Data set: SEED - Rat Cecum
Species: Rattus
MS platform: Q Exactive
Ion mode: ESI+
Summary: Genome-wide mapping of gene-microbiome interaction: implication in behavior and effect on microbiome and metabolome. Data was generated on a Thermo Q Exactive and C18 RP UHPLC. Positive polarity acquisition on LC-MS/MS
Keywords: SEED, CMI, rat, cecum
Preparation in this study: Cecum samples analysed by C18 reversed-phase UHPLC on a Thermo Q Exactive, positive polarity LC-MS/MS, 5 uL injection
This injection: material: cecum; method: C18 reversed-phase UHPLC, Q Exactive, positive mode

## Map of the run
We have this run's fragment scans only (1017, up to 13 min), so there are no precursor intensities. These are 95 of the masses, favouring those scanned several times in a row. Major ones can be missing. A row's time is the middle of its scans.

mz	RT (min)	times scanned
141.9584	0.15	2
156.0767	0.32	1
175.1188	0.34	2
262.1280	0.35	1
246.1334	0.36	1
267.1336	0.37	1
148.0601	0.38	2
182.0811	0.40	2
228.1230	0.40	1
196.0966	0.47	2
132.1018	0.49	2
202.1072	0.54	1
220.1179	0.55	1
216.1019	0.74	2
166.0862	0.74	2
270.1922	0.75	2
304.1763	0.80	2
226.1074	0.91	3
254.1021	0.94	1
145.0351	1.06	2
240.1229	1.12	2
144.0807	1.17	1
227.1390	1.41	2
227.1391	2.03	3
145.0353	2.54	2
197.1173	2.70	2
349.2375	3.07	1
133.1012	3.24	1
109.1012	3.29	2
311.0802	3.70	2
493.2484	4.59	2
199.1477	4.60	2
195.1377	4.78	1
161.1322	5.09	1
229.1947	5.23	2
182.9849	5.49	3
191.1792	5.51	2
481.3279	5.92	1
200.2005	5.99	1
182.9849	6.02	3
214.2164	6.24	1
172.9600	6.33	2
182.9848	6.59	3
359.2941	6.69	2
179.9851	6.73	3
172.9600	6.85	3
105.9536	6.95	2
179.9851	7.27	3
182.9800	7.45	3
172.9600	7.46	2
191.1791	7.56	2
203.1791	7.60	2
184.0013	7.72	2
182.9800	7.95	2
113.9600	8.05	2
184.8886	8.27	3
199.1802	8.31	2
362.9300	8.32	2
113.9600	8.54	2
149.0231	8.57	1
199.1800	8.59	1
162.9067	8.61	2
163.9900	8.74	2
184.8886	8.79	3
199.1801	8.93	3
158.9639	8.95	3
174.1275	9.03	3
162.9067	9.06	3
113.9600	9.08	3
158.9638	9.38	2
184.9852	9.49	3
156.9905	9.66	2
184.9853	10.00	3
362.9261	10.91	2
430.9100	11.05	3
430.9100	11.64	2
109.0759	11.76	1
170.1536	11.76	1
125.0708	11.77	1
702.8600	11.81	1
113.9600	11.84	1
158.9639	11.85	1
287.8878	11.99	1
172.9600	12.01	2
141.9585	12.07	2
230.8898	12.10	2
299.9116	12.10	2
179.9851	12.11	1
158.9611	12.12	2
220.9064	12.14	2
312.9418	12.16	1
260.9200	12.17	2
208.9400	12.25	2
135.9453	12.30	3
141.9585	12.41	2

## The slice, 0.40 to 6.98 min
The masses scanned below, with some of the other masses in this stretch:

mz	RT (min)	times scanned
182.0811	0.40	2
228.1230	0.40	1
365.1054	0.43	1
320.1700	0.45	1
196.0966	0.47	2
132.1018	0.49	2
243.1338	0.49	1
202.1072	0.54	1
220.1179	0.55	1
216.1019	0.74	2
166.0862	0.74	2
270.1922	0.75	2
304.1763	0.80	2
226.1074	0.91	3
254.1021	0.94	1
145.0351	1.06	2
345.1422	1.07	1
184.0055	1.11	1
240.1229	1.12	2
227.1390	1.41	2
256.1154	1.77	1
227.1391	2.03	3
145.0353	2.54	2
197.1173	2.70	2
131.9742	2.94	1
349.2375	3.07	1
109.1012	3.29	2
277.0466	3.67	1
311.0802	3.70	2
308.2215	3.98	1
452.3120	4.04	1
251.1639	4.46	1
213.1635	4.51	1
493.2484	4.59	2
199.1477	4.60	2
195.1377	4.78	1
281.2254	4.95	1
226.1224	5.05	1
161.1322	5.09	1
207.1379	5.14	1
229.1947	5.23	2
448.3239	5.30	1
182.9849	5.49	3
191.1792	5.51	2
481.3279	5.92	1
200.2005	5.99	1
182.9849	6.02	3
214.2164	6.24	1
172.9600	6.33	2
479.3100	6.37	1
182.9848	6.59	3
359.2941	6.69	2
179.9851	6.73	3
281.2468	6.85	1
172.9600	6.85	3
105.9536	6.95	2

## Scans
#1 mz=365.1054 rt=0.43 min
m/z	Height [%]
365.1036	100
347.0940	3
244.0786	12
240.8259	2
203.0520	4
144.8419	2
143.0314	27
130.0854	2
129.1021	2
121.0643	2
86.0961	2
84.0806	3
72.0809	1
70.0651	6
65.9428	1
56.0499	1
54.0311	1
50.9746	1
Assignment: Mass differences fit H2O to 347.0940, C6H10O5 to 203.0520. Small ions: 129.1021 C6H13N2O+, 86.0961 C5H12N+, 84.0806 C5H10N+, 72.0809 C4H10N+, 70.0651 C4H8N+, 56.0499 C3H6N+. Commonly read as 70.0651 (proline immonium), though other structures fit.

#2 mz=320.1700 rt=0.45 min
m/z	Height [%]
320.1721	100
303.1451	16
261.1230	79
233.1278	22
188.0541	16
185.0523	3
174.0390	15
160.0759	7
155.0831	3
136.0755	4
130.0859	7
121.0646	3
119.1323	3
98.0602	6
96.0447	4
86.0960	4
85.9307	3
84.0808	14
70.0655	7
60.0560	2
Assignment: Tentatively N=C(N)NCCCC1NC(=O)C(Cc2ccc(O)cc2)NC1=O or a related isomer (C15H21N5O3, [M+H]+). Estimated probability 0.68.
Peak assignments: 70.0655 C4H8N+; 84.0808 C5H10N+; 86.0960 C5H12N+; 96.0447 C5H6NO+; 98.0602 C5H8NO+; 130.0859 C6H12NO2+; 136.0755 C8H10NO+; 160.0759 C10H10NO+; 233.1278 C13H17N2O2+ (loss of C2H5N3O); 261.1230 C14H17N2O3+ (loss of CH5N3); 303.1451 C15H19N4O3+ (loss of NH3); 320.1721 C15H22N5O3+ precursor

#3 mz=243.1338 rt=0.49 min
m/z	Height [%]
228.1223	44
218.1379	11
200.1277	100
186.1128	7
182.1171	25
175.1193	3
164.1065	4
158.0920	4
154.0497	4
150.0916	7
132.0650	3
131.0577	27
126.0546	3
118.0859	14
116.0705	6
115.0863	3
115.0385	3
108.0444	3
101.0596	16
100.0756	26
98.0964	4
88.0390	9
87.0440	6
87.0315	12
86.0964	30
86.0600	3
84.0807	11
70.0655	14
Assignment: Best ion formula, uncertain: C11H19N2O4+. Estimated probability 0.53.
Peak assignments: 70.0655 C4H8N+; 84.0807 C5H10N+; 86.0964 C5H12N+; 87.0440 C4H7O2+; 88.0390 C3H6NO2+; 100.0756 C5H10NO+; 101.0596 C5H9O2+; 116.0705 C5H10NO2+; 118.0859 C5H12NO2+; 150.0916 C9H12NO+ (loss of C2H7NO3); 182.1171 C10H16NO2+ (loss of CH3NO2); 186.1128 C9H16NO3+ (loss of C2H3NO); 200.1277 C10H18NO3+ (loss of HNCO)

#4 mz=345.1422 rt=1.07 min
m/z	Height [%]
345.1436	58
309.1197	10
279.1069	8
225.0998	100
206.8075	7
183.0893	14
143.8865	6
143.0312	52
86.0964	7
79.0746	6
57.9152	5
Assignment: Likely formula C16H22N2O5 ([M+Na]+, ion C16H22N2NaO5+). Estimated probability 0.78.
Peak assignments: 86.0964 C5H12N+; 143.0312 C4H8NaO4+; 183.0893 C10H12N2Na+; 225.0998 C12H14N2NaO+; 345.1436 C16H22N2NaO5+ precursor
Chance of each structure for C16H22N2O5 [M+Na]+: O=CC(NCCc1c[nH]c2ccccc12)C(O)C(O)C(O)CO (in silico), p=14%; other, p=86%

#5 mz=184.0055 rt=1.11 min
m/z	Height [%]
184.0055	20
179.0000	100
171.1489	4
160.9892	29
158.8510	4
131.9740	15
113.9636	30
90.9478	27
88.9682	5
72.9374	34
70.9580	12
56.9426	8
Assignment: Likely inorganic or metal-containing ion. Estimated probability 0.80.

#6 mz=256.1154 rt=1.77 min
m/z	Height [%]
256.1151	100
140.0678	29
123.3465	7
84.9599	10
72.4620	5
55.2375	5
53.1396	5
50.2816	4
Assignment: Best ion formula, uncertain: C10H19NNaO5+. This scan alone may not settle the call.

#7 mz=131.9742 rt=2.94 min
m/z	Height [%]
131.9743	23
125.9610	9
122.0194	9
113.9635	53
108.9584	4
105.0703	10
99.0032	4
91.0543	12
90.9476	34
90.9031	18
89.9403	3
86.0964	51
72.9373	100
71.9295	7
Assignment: Likely inorganic or metal-containing ion. Estimated probability 0.80.

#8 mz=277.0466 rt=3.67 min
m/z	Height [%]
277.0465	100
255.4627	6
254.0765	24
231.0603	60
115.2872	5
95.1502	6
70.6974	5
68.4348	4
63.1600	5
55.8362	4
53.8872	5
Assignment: Ion formula C15H10NaO4+; adduct and structure open. This ion alone may not settle the call.

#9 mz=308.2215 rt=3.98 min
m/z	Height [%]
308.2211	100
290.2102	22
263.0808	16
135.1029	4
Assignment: Best ion formula, uncertain: C18H30NO3+. Estimated probability 0.88.
Peak assignments: 290.2102 C18H28NO2+ (loss of H2O); 308.2211 C18H30NO3+ precursor
Chance of each structure for C18H29NO3 [M+H]+: O=C(O)CC1(CN2CC3(CCCCC3)CC2=O)CCCCC1, p=27%; other, p=73%

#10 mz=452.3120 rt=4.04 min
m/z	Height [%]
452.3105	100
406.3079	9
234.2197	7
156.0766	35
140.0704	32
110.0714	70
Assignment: Likely formula C24H41N3O5 ([M+H]+, ion C24H42N3O5+). Estimated probability 0.75.
Peak assignments: 110.0714 C5H8N3+; 140.0704 C7H10NO2+; 156.0766 C6H10N3O2+; 406.3079 C23H40N3O3+ (loss of CH2O2); 452.3105 C24H42N3O5+ precursor
Chance of each structure for C24H41N3O5 [M+H]+: O=C(O)CCCCCCCCCCCCCCCCC(=O)NC(Cc1cnc[nH]1)C(=O)O (in silico), p=22%; other, p=78%

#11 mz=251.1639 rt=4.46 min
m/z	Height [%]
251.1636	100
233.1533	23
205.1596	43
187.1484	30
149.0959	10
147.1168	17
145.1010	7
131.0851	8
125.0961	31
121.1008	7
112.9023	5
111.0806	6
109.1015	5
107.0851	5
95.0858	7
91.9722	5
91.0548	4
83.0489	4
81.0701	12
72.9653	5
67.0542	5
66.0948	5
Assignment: Likely formula C15H22O3 ([M+H]+, ion C15H23O3+). Estimated probability 0.94.
Peak assignments: 67.0542 C5H7+; 81.0701 C6H9+; 83.0489 C5H7O+; 91.0548 C7H7+; 95.0858 C7H11+; 107.0851 C8H11+; 109.1015 C8H13+; 111.0806 C7H11O+; 121.1008 C9H13+; 125.0961 C8H13O+; 131.0851 C10H11+; 145.1010 C11H13+; 147.1168 C11H15+; 149.0959 C10H13O+; 187.1484 C14H19+ (loss of CH2O2 + H2O); 205.1596 C14H21O+ (loss of CH2O2); 233.1533 C15H21O2+ (loss of H2O); 251.1636 C15H23O3+ precursor

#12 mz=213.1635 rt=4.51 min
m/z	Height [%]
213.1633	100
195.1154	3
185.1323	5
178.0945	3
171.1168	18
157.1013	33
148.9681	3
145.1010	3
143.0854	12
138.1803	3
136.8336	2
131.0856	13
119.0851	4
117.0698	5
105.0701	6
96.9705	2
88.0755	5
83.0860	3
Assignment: Ion formula C16H21+; adduct and structure open. Estimated probability 1.00.
Peak assignments: 83.0860 C6H11+; 105.0701 C8H9+; 117.0698 C9H9+ (loss of C7H12); 119.0851 C9H11+ (loss of C7H10); 131.0856 C10H11+ (loss of C6H10); 143.0854 C11H11+ (loss of C5H10); 145.1010 C11H13+ (loss of C5H8); 157.1013 C12H13+ (loss of C4H8); 171.1168 C13H15+ (loss of C3H6); 185.1323 C14H17+ (loss of C2H4); 213.1633 C16H21+ precursor

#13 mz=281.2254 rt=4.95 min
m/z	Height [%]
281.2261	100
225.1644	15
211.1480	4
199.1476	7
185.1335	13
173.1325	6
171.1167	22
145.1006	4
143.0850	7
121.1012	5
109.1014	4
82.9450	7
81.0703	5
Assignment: Ion formula C21H29+; adduct and structure open. Estimated probability 0.99.
Peak assignments: 81.0703 C6H9+; 109.1014 C8H13+; 121.1012 C9H13+; 143.0850 C11H11+; 145.1006 C11H13+; 171.1167 C13H15+; 173.1325 C13H17+; 199.1476 C15H19+ (loss of C6H10); 211.1480 C16H19+ (loss of C5H10); 225.1644 C17H21+ (loss of C4H8); 281.2261 C21H29+ precursor

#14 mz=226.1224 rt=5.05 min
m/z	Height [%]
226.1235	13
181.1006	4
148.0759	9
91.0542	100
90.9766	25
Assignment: Ion formula C15H16NO+; adduct and structure open. Estimated probability 1.00.
Peak assignments: 91.0542 C7H7+; 148.0759 C9H10NO+ (loss of C6H6); 181.1006 C14H13+ (loss of CH3NO); 226.1235 C15H16NO+ precursor

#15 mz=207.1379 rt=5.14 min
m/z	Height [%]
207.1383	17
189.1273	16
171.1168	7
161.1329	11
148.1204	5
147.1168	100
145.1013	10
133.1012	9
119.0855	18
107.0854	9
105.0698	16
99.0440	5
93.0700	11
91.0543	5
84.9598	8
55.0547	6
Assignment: Ion formula C13H19O2+; adduct and structure open. Estimated probability 1.00.
Peak assignments: 55.0547 C4H7+; 91.0543 C7H7+; 93.0700 C7H9+; 99.0440 C5H7O2+; 105.0698 C8H9+; 107.0854 C8H11+; 119.0855 C9H11+ (loss of C4H8O2); 133.1012 C10H13+ (loss of C3H6O2); 145.1013 C11H13+ (loss of C2H6O2); 147.1168 C11H15+ (loss of C2H4O2); 161.1329 C12H17+ (loss of CH2O2); 171.1168 C13H15+ (loss of 2 H2O); 189.1273 C13H17O+ (loss of H2O); 207.1383 C13H19O2+ precursor

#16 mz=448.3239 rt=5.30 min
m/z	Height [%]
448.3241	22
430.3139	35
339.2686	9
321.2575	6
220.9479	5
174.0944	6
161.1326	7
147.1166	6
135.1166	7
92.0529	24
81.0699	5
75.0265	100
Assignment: Best ion formula, uncertain: C27H46NO2S+. Estimated probability 0.58.
Peak assignments: 75.0265 C3H7S+; 81.0699 C6H9+; 92.0529 C3H10NS+; 135.1166 C10H15+; 147.1166 C11H15+; 161.1326 C12H17+; 174.0944 C8H16NOS+; 321.2575 C24H33+; 339.2686 C24H35O+; 430.3139 C27H44NOS+ (loss of H2O); 448.3241 C27H46NO2S+ precursor
Chance of each structure for C27H47NO3S [M+H-H2O]+: CSCCNC(=O)CCC(C)C1CCC2C3C(O)CC4CC(O)CCC4(C)C3CCC12C, p=41%; CSCCNC(=O)CCC(C)C1CCC2C3CCC4CC(O)CCC4(C)C3CC(O)C12C, p=5%; other, p=54%

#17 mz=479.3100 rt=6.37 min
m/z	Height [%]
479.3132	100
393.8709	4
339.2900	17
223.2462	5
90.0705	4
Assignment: Likely formula C29H44O4 ([M+Na]+, ion C29H44NaO4+). This ion alone may not settle the call. Estimated probability 0.77.
Peak assignments: 339.2900 C21H39O3+; 479.3132 C29H44NaO4+ precursor

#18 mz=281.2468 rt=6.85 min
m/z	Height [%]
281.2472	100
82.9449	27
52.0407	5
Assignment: Best ion formula, uncertain: C18H33O2+. This scan alone may not settle the call.

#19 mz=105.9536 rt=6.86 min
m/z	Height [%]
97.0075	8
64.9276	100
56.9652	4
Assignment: Likely inorganic or metal-containing ion. Estimated probability 0.80.

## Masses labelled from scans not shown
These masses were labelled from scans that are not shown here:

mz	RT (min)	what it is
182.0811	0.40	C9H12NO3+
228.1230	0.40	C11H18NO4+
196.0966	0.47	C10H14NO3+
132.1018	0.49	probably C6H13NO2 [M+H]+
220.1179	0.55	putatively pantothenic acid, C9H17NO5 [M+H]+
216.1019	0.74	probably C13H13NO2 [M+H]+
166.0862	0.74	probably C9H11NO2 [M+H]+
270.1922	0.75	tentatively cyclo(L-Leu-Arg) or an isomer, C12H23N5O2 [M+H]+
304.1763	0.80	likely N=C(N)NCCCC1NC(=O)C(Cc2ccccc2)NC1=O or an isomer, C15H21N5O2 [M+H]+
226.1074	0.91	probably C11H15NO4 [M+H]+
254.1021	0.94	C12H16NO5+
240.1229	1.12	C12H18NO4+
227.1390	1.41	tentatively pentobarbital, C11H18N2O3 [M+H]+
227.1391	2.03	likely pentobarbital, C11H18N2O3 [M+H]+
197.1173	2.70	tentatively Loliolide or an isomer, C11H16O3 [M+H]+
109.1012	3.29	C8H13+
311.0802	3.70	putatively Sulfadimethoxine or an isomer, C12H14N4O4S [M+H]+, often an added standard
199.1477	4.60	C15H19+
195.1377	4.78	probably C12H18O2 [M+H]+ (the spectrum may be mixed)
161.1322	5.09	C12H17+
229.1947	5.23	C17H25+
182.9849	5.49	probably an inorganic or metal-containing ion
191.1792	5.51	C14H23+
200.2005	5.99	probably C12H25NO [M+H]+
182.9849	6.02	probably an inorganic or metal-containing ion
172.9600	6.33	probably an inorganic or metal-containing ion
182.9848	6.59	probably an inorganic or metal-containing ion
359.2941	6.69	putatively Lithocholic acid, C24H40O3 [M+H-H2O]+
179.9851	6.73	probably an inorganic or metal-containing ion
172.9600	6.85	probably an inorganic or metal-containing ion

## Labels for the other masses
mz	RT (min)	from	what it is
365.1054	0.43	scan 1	unassigned
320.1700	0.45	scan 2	tentatively N=C(N)NCCCC1NC(=O)C(Cc2ccc(O)cc2)NC1=O or an isomer, C15H21N5O3 [M+H]+
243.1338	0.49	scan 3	tentatively C11H19N2O4+
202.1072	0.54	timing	probably [M+H-H2O]+ of the molecule that gives 220.1179 (putatively pantothenic acid)
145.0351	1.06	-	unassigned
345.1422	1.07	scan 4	probably C16H22N2O5 [M+Na]+
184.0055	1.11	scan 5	probably an inorganic or metal-containing ion
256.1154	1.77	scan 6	tentatively C10H19NNaO5+
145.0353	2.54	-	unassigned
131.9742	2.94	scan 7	probably an inorganic or metal-containing ion
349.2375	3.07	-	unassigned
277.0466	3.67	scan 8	probably C15H10NaO4+
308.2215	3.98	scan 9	tentatively C18H30NO3+
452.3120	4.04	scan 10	probably C24H41N3O5 [M+H]+
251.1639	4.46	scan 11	probably C15H22O3 [M+H]+
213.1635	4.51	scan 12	C16H21+
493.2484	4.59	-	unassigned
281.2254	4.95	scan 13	C21H29+
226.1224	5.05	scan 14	C15H16NO+
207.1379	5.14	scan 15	C13H19O2+
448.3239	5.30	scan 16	tentatively C27H46NO2S+
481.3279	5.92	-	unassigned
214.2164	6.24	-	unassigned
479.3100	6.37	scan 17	probably C29H44O4 [M+Na]+
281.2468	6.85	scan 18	tentatively C18H33O2+
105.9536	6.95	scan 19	probably an inorganic or metal-containing ion

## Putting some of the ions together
- At 0.55 min, 2 masses probably come from one molecule, putatively pantothenic acid (C9H17NO5): 220.1179 [M+H]+ and 202.1072 [M+H-H2O]+.